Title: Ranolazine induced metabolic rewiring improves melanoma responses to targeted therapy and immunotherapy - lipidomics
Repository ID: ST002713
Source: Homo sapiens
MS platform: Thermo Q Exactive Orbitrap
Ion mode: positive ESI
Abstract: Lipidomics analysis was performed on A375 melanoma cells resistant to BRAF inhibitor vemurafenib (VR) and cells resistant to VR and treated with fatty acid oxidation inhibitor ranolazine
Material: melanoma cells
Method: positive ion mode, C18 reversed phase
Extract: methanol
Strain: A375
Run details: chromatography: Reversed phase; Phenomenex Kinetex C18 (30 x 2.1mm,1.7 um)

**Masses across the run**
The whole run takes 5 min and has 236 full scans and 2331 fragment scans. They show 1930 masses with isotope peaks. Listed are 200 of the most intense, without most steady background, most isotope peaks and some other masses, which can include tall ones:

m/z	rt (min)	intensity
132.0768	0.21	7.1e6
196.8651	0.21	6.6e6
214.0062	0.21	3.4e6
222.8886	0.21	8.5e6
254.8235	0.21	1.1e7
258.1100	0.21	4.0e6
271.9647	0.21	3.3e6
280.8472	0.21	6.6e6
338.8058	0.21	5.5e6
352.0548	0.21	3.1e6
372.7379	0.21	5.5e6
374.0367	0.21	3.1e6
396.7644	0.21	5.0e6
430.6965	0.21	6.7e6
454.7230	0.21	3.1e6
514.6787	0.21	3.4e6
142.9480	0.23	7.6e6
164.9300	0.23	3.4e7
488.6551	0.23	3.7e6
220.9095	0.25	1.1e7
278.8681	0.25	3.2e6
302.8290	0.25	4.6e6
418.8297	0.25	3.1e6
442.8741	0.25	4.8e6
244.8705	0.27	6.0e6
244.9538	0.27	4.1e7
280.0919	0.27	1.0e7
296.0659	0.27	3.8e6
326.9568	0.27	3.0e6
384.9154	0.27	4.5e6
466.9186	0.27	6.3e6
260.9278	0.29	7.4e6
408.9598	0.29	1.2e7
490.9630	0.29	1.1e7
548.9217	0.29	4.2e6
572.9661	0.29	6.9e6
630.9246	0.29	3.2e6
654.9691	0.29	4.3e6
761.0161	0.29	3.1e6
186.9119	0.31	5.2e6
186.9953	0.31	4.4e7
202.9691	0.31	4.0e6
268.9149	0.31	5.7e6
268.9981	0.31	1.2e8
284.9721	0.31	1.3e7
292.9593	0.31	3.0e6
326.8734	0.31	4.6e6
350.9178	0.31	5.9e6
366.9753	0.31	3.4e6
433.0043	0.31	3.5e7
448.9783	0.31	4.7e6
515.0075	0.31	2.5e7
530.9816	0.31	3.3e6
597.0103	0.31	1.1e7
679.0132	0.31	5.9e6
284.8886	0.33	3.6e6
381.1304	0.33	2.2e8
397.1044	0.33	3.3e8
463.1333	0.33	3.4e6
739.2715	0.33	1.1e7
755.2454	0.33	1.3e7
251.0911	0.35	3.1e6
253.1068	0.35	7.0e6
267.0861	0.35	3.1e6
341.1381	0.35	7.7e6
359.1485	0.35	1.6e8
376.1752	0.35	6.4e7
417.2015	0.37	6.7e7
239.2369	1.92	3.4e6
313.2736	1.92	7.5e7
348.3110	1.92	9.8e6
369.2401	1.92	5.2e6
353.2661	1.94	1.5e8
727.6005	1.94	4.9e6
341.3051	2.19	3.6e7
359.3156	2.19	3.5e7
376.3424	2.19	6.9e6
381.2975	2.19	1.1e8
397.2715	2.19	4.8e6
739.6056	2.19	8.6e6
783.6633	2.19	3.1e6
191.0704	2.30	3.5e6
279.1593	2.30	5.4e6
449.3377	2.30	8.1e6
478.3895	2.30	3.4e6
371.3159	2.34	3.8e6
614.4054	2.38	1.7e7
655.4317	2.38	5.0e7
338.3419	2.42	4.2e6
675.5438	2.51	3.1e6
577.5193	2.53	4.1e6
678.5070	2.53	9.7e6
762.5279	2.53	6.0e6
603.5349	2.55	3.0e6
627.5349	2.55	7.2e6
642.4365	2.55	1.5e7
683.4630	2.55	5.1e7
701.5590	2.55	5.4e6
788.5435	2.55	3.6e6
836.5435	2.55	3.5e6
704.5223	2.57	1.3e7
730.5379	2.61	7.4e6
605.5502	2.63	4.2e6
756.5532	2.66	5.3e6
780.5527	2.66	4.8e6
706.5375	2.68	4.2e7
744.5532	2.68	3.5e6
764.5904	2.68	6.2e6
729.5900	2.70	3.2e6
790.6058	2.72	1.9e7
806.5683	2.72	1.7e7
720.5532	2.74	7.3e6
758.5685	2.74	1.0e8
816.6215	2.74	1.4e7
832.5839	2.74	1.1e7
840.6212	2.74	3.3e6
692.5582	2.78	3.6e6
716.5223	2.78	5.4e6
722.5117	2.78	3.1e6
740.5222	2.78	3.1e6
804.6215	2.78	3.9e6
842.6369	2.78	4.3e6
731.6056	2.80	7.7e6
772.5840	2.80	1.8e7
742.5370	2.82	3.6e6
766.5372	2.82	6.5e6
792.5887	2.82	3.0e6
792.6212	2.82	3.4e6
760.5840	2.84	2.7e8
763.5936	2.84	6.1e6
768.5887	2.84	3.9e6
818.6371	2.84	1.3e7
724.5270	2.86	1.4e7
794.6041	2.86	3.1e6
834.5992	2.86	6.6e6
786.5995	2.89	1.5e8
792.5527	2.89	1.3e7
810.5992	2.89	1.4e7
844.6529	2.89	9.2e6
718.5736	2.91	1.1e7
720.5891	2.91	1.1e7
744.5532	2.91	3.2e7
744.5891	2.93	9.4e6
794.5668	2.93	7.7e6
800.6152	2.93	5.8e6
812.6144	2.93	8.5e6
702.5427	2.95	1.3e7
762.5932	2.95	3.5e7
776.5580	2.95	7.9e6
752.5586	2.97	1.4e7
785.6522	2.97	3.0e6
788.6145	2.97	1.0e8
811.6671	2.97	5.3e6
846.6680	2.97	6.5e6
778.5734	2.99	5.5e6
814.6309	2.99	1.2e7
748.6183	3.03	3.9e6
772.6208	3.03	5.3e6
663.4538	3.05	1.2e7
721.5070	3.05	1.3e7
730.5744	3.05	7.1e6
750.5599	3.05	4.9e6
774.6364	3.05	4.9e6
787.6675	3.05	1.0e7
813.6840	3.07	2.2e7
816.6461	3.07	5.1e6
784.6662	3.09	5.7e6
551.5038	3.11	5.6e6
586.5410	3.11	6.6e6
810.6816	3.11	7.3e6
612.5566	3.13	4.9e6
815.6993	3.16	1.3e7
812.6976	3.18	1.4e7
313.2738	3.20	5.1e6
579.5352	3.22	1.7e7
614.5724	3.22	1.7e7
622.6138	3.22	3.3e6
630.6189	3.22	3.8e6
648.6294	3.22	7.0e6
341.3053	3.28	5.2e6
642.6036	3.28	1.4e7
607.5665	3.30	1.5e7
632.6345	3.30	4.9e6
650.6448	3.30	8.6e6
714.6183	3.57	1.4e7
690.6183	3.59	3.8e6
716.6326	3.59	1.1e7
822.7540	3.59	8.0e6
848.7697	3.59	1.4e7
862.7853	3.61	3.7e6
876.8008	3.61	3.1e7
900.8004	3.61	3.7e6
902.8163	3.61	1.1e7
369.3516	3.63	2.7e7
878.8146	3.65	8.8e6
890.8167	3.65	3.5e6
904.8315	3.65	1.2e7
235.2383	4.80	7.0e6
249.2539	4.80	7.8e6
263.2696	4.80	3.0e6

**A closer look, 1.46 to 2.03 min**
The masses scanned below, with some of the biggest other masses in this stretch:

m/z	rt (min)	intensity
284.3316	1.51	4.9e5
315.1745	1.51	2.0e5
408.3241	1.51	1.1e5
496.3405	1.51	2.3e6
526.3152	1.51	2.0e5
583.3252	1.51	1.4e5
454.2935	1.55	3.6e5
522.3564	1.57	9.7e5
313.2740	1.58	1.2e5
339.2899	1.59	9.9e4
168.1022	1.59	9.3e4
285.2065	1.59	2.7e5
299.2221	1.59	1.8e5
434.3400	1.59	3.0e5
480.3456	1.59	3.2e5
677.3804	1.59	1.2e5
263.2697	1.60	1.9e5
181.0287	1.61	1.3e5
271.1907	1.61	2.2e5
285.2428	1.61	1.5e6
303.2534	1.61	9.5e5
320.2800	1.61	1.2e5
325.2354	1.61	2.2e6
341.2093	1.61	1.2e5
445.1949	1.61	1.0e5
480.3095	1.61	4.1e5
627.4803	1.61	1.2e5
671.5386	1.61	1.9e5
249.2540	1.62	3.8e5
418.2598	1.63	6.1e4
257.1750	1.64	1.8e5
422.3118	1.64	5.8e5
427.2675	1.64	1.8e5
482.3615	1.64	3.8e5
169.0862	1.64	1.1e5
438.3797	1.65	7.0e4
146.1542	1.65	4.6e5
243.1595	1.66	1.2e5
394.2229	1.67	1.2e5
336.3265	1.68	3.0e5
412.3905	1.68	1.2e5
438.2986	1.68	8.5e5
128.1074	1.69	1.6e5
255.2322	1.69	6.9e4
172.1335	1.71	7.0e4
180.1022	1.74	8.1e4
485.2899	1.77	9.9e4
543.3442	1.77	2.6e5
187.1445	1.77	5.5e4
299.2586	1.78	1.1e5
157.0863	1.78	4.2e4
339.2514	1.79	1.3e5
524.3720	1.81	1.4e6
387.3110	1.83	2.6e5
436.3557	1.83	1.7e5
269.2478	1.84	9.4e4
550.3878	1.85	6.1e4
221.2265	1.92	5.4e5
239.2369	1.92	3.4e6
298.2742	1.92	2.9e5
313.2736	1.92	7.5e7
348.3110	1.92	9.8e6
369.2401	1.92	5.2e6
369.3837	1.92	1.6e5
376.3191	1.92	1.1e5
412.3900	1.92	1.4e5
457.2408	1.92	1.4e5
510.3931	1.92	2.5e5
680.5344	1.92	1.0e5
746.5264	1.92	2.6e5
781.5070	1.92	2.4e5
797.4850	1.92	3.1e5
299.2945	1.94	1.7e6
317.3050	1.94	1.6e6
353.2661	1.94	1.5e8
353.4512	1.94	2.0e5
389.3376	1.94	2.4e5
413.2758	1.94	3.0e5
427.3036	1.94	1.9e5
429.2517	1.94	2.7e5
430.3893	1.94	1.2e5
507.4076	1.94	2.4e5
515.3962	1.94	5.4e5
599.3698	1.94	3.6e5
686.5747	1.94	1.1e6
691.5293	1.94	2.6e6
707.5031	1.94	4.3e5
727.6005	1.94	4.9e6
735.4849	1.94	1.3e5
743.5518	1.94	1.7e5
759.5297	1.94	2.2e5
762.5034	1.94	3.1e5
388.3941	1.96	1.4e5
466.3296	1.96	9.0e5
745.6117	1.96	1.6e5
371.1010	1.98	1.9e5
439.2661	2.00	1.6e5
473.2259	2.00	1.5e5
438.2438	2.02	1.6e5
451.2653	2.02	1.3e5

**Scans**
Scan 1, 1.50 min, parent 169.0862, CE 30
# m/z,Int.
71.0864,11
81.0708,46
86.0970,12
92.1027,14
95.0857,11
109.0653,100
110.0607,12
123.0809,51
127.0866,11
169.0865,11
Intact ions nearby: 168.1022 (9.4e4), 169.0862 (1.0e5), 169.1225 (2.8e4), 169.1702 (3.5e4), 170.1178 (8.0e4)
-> Precursor loses CH2O2 to 123.0809, C2H4O2 to 109.0653. Small ions: 110.0607 C6H8NO+, 109.0653 C7H9O+, 95.0857 C7H11+, 81.0708 C6H9+, 71.0864 C5H11+. The spectrum may be mixed.

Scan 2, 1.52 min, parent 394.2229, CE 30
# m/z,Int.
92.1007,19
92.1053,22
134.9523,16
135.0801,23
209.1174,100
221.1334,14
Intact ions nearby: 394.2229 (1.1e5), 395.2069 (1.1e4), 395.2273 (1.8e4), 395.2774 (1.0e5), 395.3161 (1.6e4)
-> Best ion formula, uncertain: C21H32NO6+. A better scan would help confirm this.

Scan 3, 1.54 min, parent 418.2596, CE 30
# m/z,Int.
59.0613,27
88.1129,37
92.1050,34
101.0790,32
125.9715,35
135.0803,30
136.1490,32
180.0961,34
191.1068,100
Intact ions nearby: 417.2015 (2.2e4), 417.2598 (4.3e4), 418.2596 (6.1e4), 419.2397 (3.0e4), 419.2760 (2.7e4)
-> Best ion formula, uncertain: C24H36NO5+. Another ion of the same compound would help confirm this. Much of the strong signal is not assigned to this ion.

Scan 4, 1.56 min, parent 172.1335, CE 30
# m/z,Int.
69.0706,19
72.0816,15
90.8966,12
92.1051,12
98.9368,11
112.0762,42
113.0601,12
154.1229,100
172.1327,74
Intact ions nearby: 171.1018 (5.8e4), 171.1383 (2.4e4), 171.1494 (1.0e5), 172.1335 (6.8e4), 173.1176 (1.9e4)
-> The ion is C9H18NO2+.
Peak assignments:
m/z 69.0706 C5H9+
m/z 72.0816 C4H10N+
m/z 112.0762 C6H10NO+
m/z 113.0601 C6H9O2+
m/z 154.1229 C9H16NO+
m/z 172.1327 C9H18NO2+ (precursor)

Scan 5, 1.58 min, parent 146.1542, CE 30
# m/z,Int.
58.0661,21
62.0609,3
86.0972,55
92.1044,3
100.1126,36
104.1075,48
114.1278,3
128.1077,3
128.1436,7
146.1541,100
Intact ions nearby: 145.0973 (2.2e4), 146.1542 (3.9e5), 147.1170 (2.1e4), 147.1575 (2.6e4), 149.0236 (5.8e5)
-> Likely formula C8H19NO ([M+H]+, ion C8H20NO+). Class: Organonitrogen compounds.
Structure candidates for C8H19NO [M+H]+, most likely first:
0.31 N-ethyl-N-propylpropan-1-amine oxide, CCC[N+]([O-])(CC)CCC
0.06 CCCC[N+](C)([O-])CCC (in silico)
0.63 something else
Peak assignments:
m/z 58.0661 C3H8N+
m/z 62.0609 C2H8NO+
m/z 86.0972 C5H12N+
m/z 100.1126 C6H14N+
m/z 104.1075 C5H14NO+
m/z 114.1278 C7H16N+
m/z 128.1436 C8H18N+
m/z 146.1541 C8H20NO+ (precursor)

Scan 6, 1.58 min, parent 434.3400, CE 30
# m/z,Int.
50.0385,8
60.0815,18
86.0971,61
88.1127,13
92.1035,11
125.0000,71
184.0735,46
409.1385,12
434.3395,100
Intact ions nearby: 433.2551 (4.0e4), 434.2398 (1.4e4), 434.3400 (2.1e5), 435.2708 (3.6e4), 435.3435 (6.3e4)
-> Likely formula C23H48NO4P ([M+H]+, ion C23H49NO4P+). Class: Organonitrogen compounds.
Peak assignments:
m/z 60.0815 C3H10N+
m/z 86.0971 C5H12N+
m/z 88.1127 C5H14N+
m/z 125.0000 C2H6O4P+
m/z 184.0735 C5H15NO4P+
m/z 434.3395 C23H49NO4P+ (precursor)

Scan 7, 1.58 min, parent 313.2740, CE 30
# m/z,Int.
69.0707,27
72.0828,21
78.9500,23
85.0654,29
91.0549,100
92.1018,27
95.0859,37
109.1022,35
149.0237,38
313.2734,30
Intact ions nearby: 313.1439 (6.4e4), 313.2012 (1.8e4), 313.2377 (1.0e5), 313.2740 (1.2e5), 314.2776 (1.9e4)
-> Tentatively the lipid FA 18:1;O methyl ester (C19H36O3, [M+H]+). The spectrum may be mixed.
Peak assignments:
m/z 69.0707 C5H9+
m/z 85.0654 C5H9O+
m/z 91.0549 C7H7+
m/z 95.0859 C7H11+
m/z 109.1022 C8H13+
m/z 313.2734 C19H37O3+ (precursor)

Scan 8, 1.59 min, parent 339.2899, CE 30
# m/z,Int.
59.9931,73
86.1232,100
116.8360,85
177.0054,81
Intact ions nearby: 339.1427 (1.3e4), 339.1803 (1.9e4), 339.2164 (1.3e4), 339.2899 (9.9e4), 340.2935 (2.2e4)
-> The ion is C21H39O3+. A better scan would help confirm this. Much of the strong signal is not assigned to this ion.

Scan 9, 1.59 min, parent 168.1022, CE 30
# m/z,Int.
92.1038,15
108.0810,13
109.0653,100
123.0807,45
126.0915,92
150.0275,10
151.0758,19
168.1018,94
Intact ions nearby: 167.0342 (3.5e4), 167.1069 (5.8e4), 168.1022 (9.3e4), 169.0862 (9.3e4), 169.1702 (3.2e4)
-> Likely formula C9H13NO2 ([M+H]+, ion C9H14NO2+).
Structure candidates, most likely first:
0.48 Azaspirodecanedione, O=C1CC2(CCCC2)CC(=O)N1 as [M+H]+
0.12 p-Tolyl acetate, CC(=O)Oc1ccc(C)cc1 as [M+NH4]+
0.04 o-Tolyl acetate, CC(=O)Oc1ccccc1C as [M+NH4]+
0.36 something else
Peak assignments:
m/z 108.0810 C7H10N+
m/z 109.0653 C7H9O+
m/z 123.0807 C8H11O+
m/z 126.0915 C7H12NO+
m/z 151.0758 C9H11O2+
m/z 168.1018 C9H14NO2+ (precursor)

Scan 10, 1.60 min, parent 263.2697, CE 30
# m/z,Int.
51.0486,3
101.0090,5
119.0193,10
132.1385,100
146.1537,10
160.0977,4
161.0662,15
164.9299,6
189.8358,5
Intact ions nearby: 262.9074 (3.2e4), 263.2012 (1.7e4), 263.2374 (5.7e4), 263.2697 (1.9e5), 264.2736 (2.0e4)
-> Best ion formula, uncertain: C14H35N2O2+.
Peak assignments:
m/z 132.1385 C7H18NO+

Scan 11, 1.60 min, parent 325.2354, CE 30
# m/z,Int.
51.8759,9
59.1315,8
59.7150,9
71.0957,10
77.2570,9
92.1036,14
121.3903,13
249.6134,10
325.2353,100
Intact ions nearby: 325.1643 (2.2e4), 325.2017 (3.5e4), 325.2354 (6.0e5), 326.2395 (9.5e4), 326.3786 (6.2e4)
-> The ion is C17H34NaO4+. Another ion of the same compound would help confirm this.

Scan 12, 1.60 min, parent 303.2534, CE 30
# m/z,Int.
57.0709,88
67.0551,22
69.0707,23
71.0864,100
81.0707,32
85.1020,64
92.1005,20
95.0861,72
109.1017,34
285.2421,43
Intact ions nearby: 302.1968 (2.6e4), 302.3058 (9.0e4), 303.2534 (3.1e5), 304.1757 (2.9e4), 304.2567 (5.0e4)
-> Elutes with scan 11, and the two masses fit one molecule, C17H34O4, as [M+Na]+ there and [M+H]+ here. MG 14:0, C17H34O4, [M+H]+ (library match). (monoacylglycerol).
Peak assignments:
m/z 57.0709 C4H9+
m/z 67.0551 C5H7+
m/z 69.0707 C5H9+
m/z 71.0864 C5H11+
m/z 81.0707 C6H9+
m/z 85.1020 C6H13+
m/z 95.0861 C7H11+
m/z 109.1017 C8H13+

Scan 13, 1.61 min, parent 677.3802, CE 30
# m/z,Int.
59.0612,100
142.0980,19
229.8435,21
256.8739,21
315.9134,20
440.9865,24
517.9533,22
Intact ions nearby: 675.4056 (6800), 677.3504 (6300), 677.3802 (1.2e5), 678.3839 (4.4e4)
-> Small ions: 142.0980 C6H12N3O+, 59.0612 C2H7N2+.

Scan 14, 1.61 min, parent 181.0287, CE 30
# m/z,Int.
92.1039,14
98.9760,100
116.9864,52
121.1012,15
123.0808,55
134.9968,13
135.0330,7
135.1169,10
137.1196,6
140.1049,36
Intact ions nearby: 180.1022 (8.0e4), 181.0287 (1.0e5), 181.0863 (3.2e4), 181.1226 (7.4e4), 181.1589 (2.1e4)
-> Probably not a sample metabolite as such: calcium adduct ion, CaC6H9N2O2+. The spectrum may be mixed.

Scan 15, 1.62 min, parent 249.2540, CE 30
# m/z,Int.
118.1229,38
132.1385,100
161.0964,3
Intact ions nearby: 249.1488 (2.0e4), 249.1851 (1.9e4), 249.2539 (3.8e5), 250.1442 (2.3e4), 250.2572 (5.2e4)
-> Small ions: 132.1385 C7H18NO+, 118.1229 C6H16NO+.

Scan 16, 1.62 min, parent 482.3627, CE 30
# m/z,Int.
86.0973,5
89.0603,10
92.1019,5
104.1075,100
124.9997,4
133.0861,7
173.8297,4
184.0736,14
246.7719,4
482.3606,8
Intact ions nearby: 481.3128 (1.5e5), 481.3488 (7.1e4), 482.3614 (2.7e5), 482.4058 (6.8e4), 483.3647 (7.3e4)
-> Probably LPC O-16:0, C24H52NO6P, as [M+H]+.
Peak assignments:
m/z 86.0973 C5H12N+
m/z 104.1075 C5H14NO+
m/z 124.9997 C2H6O4P+
m/z 184.0736 C5H15NO4P+
m/z 482.3606 C24H53NO6P+ (precursor)

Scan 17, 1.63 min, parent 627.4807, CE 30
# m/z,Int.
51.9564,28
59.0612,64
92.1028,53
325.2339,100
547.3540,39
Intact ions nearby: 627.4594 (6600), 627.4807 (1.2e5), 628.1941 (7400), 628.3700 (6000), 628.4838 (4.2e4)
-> Appears at about the same time as scan 12, and together they fit one molecule, C17H34O4, as [M+H]+ there and [2M+Na]+ here. The ion is then C34H68NaO8+.

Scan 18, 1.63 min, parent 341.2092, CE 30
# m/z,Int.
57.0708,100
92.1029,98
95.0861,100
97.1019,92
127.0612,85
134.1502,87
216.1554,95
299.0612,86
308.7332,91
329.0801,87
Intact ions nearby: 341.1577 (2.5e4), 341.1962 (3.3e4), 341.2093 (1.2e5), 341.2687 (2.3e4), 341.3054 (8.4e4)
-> Elutes with scan 12, and the two masses fit one molecule, C17H34O4, as [M+H]+ there and [M+K]+ here. That would make the ion C17H34KO4+.

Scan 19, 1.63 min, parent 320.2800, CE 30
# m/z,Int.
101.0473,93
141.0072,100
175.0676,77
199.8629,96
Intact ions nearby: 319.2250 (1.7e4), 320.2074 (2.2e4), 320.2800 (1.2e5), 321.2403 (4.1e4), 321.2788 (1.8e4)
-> Elutes with scan 11, and the two masses fit one molecule, C17H34O4, as [M+Na]+ there and [M+NH4]+ here. So this ion is probably C17H38NO4+.

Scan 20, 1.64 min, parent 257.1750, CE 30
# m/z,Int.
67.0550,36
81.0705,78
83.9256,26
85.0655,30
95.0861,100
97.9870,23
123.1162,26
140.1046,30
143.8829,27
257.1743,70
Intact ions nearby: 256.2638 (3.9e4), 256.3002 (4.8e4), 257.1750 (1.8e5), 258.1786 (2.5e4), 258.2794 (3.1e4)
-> Tentative formulas, best first: C14H25O4+ 0.66. The first would be C14H24O4 as [M+H]+. If C14H25O4+: assigned product ions: 95.0861 C7H11+, 85.0655 C5H9O+, 81.0705 C6H9+, 67.0550 C5H7+.

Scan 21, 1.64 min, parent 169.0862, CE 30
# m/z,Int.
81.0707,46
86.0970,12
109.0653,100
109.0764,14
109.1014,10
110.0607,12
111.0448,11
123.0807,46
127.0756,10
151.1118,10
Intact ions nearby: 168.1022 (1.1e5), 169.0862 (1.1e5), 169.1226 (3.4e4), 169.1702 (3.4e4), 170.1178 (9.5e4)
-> Precursor loses CH2O2 to 123.0807, C2H4O2 to 109.0653. Small ions: 111.0448 C6H7O2+, 110.0607 C6H8NO+, 109.1014 C8H13+, 109.0764 C6H9N2+, 109.0653 C7H9O+, 81.0707 C6H9+. The spectrum may be mixed.

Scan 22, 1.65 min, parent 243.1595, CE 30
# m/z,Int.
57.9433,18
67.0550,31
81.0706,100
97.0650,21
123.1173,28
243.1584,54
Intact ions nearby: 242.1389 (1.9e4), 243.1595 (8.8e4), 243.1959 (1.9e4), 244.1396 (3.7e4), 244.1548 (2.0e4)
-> Tentative formulas, best first: C13H23O4+ 0.80. The first would be C13H22O4 as [M+H]+. If C13H23O4+: assigned ions: 123.1173 C9H15+, 97.0650 C6H9O+, 81.0706 C6H9+, 67.0550 C5H7+.

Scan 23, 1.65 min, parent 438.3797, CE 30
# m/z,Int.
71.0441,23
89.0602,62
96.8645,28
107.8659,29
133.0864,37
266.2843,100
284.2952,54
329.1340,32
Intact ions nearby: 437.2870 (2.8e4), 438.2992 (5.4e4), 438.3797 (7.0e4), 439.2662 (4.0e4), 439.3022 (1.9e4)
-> Best ion formula, uncertain: C23H52NO6+. The call may need more than this one scan. Much of the strong signal is not assigned to this ion.

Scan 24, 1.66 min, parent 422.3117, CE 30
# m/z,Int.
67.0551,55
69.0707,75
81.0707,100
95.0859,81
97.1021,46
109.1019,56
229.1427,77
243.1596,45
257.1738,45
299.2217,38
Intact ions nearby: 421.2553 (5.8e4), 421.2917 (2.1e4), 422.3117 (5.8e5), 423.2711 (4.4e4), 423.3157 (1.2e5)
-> Small ions: 109.1019 C8H13+, 97.1021 C7H13+, 95.0859 C7H11+, 81.0707 C6H9+, 69.0707 C5H9+, 67.0551 C5H7+.

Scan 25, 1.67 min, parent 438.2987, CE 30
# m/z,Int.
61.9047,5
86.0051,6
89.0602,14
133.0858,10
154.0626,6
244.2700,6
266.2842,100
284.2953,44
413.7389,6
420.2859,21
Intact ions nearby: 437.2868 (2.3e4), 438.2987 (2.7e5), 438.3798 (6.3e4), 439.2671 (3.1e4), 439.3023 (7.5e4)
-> The ion is C21H45NO6P+. A better scan would help confirm this.

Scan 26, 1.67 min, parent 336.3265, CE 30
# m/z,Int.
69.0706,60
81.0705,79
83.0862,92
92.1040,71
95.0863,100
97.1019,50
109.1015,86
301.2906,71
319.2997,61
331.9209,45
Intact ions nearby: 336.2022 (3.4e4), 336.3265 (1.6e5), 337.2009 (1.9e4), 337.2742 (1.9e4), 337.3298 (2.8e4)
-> The ion is C22H42NO+.
Peak assignments:
m/z 69.0706 C5H9+
m/z 81.0705 C6H9+
m/z 83.0862 C6H11+
m/z 95.0863 C7H11+
m/z 97.1019 C7H13+
m/z 109.1015 C8H13+
m/z 301.2906 C22H37+

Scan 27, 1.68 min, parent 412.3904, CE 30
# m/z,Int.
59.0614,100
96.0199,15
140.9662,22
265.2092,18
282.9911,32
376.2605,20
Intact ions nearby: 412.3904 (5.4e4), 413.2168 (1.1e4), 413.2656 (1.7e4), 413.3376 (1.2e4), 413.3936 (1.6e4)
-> Small ions: 96.0199 C3H2N3O+, 59.0614 C2H7N2+.

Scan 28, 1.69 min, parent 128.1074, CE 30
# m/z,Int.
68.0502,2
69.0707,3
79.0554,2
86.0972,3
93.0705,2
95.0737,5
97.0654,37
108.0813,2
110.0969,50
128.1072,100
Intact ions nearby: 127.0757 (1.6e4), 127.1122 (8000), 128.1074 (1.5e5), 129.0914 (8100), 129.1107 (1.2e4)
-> Likely formula C7H13NO ([M+H]+, ion C7H14NO+).
Structure candidates for C7H13NO [M+H]+, most likely first:
0.21 5-methyliminohexan-2-one, CN=C(C)CCC(C)=O
0.79 something else
Peak assignments:
m/z 69.0707 C5H9+
m/z 86.0972 C5H12N+
m/z 97.0654 C6H9O+
m/z 110.0969 C7H12N+
m/z 128.1072 C7H14NO+ (precursor)

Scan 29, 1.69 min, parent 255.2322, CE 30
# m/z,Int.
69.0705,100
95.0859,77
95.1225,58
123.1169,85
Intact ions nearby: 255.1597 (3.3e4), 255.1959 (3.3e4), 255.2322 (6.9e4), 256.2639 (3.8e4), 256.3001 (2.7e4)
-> The ion is C16H31O2+.
Structure candidates for C16H30O2 [M+H]+, most likely first:
0.34 11Z-Tetradecenyl acetate, CCC=CCCCCCCCCCCOC(C)=O
0.07 16-Hexadecanolide, O=C1CCCCCCCCCCCCCCCO1
0.06 CC1OCCC1C1(C)CCCC(C)(C)C1CCO
0.53 something else
Peak assignments:
m/z 69.0705 C5H9+
m/z 95.0859 C7H11+
m/z 123.1169 C9H15+

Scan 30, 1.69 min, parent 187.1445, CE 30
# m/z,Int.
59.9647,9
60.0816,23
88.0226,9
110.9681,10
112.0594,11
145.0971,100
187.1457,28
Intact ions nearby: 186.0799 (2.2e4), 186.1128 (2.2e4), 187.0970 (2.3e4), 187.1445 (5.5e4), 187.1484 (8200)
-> Best ion formula, uncertain: C9H19N2O2+. A better scan would help confirm this. The spectrum may be mixed.
Peak assignments:
m/z 60.0816 C3H10N+
m/z 145.0971 C6H13N2O2+
m/z 187.1457 C9H19N2O2+ (precursor)

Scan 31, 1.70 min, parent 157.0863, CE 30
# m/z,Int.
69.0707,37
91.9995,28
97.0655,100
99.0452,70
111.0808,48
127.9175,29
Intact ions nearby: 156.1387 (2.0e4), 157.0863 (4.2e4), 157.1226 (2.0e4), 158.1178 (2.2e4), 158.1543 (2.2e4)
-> Likely formula C8H12O3 ([M+H]+, ion C8H13O3+). The spectrum may be mixed.
Structure candidates for C8H12O3 [M+H]+, most likely first:
0.13 6-(2-oxopropyl)oxan-2-one, CC(=O)CC1CCCC(=O)O1
0.04 octane-2,4,7-trione, CC(=O)CCC(=O)CC(C)=O
0.83 something else
Peak assignments:
m/z 69.0707 C5H9+
m/z 97.0655 C6H9O+
m/z 99.0452 C5H7O2+
m/z 111.0808 C7H11O+

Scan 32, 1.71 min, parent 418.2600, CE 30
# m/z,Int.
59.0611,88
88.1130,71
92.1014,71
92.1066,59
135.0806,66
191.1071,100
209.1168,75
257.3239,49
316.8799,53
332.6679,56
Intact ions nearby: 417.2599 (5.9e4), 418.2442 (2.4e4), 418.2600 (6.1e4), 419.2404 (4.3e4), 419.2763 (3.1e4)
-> Best ion formula, uncertain: C24H36NO5+. The call may need more than this one scan. Much of the strong signal is not assigned to this ion. The spectrum may be mixed.

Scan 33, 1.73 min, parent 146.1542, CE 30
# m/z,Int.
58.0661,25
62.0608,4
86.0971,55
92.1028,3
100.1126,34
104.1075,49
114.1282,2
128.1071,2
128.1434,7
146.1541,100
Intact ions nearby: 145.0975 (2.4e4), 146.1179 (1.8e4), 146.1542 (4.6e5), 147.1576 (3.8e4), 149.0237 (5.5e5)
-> Likely formula C8H19NO ([M+H]+, ion C8H20NO+). Class: Organonitrogen compounds.
Structure candidates for C8H19NO [M+H]+, most likely first:
0.31 N-ethyl-N-propylpropan-1-amine oxide, CCC[N+]([O-])(CC)CCC
0.06 CCCC[N+](C)([O-])CCC (in silico)
0.63 something else
Peak assignments:
m/z 58.0661 C3H8N+
m/z 62.0608 C2H8NO+
m/z 86.0971 C5H12N+
m/z 100.1126 C6H14N+
m/z 104.1075 C5H14NO+
m/z 114.1282 C7H16N+
m/z 128.1434 C8H18N+
m/z 146.1541 C8H20NO+ (precursor)

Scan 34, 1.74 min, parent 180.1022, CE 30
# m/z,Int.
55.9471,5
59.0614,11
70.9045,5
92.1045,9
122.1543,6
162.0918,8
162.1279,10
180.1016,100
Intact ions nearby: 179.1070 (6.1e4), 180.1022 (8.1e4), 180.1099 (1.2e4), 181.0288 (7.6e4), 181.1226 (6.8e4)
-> Best ion formula, uncertain: C10H14NO2+.

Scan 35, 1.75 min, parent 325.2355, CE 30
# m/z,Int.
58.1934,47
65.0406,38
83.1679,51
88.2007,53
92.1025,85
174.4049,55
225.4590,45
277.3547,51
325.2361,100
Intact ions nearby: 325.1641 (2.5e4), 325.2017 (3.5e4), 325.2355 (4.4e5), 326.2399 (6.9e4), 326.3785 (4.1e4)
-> Appears at about the same time as scan 12, and together they fit one molecule, C17H34O4, as [M+H]+ there and [M+Na]+ here. The ion is then C17H34NaO4+.

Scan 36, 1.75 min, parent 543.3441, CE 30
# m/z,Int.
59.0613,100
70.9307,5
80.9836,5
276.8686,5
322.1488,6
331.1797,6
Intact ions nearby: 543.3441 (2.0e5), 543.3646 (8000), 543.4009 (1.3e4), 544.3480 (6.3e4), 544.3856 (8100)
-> Tentative formulas, best first: C32H43N6O2+ 0.10. Small ions: 59.0613 C2H7N2+.

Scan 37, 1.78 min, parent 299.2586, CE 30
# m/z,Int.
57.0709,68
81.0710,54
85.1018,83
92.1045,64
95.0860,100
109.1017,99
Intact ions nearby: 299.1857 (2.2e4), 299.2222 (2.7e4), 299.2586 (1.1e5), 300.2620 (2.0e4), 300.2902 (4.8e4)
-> The ion is C18H35O3+.
Peak assignments:
m/z 57.0709 C4H9+
m/z 81.0710 C6H9+
m/z 85.1018 C6H13+
m/z 95.0860 C7H11+
m/z 109.1017 C8H13+

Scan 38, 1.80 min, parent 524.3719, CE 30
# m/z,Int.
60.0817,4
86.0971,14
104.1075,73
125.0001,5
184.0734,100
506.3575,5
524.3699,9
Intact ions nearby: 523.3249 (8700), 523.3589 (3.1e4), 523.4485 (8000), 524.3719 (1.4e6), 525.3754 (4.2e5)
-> LPC 18:0, C26H54NO7P, [M+H]+; lysophosphatidylcholine by its class-specific fragments.
Peak assignments:
m/z 86.0971 C5H12N+
m/z 104.1075 C5H14NO+
m/z 125.0001 C2H6O4P+
m/z 184.0734 C5H15NO4P+
m/z 524.3699 C26H55NO7P+ (precursor)

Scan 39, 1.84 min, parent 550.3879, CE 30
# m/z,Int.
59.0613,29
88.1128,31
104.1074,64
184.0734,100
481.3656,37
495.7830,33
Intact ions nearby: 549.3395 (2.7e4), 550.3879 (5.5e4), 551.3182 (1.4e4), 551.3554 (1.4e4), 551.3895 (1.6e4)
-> LPC 20:1, C28H56NO7P, [M+H]+; lysophosphatidylcholine by its class-specific fragments.
Peak assignments:
m/z 88.1128 C5H14N+
m/z 104.1074 C5H14NO+
m/z 184.0734 C5H15NO4P+

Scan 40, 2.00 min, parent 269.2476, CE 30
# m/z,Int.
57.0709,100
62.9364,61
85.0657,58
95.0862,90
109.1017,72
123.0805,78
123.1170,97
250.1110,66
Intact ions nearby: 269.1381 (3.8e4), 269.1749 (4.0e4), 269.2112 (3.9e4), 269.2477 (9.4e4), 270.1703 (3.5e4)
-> The ion is C17H33O2+.
Peak assignments:
m/z 57.0709 C4H9+
m/z 85.0657 C5H9O+
m/z 95.0862 C7H11+
m/z 109.1017 C8H13+
m/z 123.0805 C8H11O+
m/z 123.1170 C9H15+

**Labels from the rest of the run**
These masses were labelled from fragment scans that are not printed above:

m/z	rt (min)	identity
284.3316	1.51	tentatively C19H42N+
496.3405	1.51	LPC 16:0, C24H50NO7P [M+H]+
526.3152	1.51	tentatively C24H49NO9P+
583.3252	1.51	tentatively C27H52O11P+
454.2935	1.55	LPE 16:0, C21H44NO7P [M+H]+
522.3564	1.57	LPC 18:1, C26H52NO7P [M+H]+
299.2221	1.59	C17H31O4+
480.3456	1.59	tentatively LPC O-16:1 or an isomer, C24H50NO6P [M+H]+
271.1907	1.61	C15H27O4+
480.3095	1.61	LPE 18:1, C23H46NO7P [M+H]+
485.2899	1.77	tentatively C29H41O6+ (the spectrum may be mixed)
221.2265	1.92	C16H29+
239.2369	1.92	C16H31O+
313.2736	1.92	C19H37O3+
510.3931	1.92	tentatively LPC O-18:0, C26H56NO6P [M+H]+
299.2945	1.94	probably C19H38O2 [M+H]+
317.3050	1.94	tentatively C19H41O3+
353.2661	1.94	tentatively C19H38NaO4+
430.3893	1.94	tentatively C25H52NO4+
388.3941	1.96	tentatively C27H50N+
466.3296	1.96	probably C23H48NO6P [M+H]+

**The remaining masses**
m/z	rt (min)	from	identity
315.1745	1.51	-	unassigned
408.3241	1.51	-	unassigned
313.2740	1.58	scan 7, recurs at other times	tentatively FA 18:1;O methyl ester, C19H36O3 [M+H]+ (the spectrum may be mixed) (perhaps background, or a peak's tail)
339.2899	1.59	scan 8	probably C21H39O3+ (the spectrum may be mixed)
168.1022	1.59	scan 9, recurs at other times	probably C9H13NO2 [M+H]+ (perhaps background, or a peak's tail)
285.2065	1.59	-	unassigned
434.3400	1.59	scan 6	probably C23H48NO4P [M+H]+
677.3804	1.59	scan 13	unassigned
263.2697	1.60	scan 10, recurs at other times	tentatively C14H35N2O2+ (perhaps background, or a peak's tail)
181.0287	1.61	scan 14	probably a calcium adduct ion
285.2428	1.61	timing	probably [M+H-H2O]+ of the molecule that gives 303.2534 (putatively MG 14:0)
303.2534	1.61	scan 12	putatively MG 14:0, C17H34O4 [M+H]+
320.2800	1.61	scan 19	probably C17H38NO4+ (the spectrum may be mixed)
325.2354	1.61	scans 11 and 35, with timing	probably [M+Na]+ of the molecule that gives 303.2534 (putatively MG 14:0)
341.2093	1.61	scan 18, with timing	probably [M+K]+ of the molecule that gives 303.2534 (putatively MG 14:0)
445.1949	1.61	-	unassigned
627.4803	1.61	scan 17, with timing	probably [2M+Na]+ of the molecule that gives 303.2534 (putatively MG 14:0)
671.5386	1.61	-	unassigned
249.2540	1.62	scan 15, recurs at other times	unassigned (perhaps background, or a peak's tail)
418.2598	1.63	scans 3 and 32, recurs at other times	tentatively C24H36NO5+ (the spectrum may be mixed) (perhaps background, or a peak's tail)
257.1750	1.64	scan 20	unassigned
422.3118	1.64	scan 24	unassigned
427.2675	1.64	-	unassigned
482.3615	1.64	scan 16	likely LPC O-16:0, C24H52NO6P [M+H]+
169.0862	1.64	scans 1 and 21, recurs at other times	unassigned (perhaps background, or a peak's tail)
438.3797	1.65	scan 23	tentatively C23H52NO6+ (the spectrum may be mixed)
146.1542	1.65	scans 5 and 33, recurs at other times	probably C8H19NO [M+H]+ (perhaps background, or a peak's tail)
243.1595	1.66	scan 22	unassigned
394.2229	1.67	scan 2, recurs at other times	tentatively C21H32NO6+ (perhaps background, or a peak's tail)
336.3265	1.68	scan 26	C22H42NO+
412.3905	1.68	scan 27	unassigned
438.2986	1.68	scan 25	probably C21H45NO6P+
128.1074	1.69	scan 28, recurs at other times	probably C7H13NO [M+H]+ (perhaps background, or a peak's tail)
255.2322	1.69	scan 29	C16H31O2+
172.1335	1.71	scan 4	C9H18NO2+
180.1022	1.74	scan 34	tentatively C10H14NO2+
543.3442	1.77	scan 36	unassigned
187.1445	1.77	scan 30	tentatively C9H19N2O2+ (the spectrum may be mixed)
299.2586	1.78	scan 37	C18H35O3+
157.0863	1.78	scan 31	probably C8H12O3 [M+H]+ (the spectrum may be mixed)
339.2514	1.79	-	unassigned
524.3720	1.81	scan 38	LPC 18:0, C26H54NO7P [M+H]+
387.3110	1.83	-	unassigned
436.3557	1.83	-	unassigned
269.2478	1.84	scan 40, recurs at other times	C17H33O2+ (perhaps background, or a peak's tail)
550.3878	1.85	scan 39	LPC 20:1, C28H56NO7P [M+H]+
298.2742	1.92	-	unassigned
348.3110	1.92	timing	probably [M+NH4]+ of the molecule that gives 353.2661 (tentatively C19H38O4)
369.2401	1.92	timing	probably [M+K]+ of the molecule that gives 353.2661 (tentatively C19H38O4)
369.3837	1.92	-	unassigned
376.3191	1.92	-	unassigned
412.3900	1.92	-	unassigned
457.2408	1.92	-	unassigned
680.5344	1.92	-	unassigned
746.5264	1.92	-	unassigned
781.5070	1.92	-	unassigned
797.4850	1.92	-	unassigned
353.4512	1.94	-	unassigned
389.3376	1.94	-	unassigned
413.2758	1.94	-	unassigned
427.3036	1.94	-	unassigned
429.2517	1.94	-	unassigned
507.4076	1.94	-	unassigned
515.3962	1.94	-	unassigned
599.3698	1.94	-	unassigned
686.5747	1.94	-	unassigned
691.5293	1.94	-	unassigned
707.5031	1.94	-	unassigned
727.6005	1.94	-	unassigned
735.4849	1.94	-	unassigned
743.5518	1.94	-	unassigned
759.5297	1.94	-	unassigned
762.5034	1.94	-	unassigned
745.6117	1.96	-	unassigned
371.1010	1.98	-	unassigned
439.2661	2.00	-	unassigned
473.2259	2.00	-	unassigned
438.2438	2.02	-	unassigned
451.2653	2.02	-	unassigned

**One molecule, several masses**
- At 1.61 min, 5 masses probably come from one molecule, putatively MG 14:0 (C17H34O4): 303.2534 [M+H]+, 325.2354 [M+Na]+, 341.2093 [M+K]+, 285.2428 [M+H-H2O]+ and 627.4803 [2M+Na]+.
- At 1.94 min, 3 masses probably come from one molecule, C19H38O4: 353.2661 [M+Na]+, 348.3110 [M+NH4]+ and 369.2401 [M+K]+.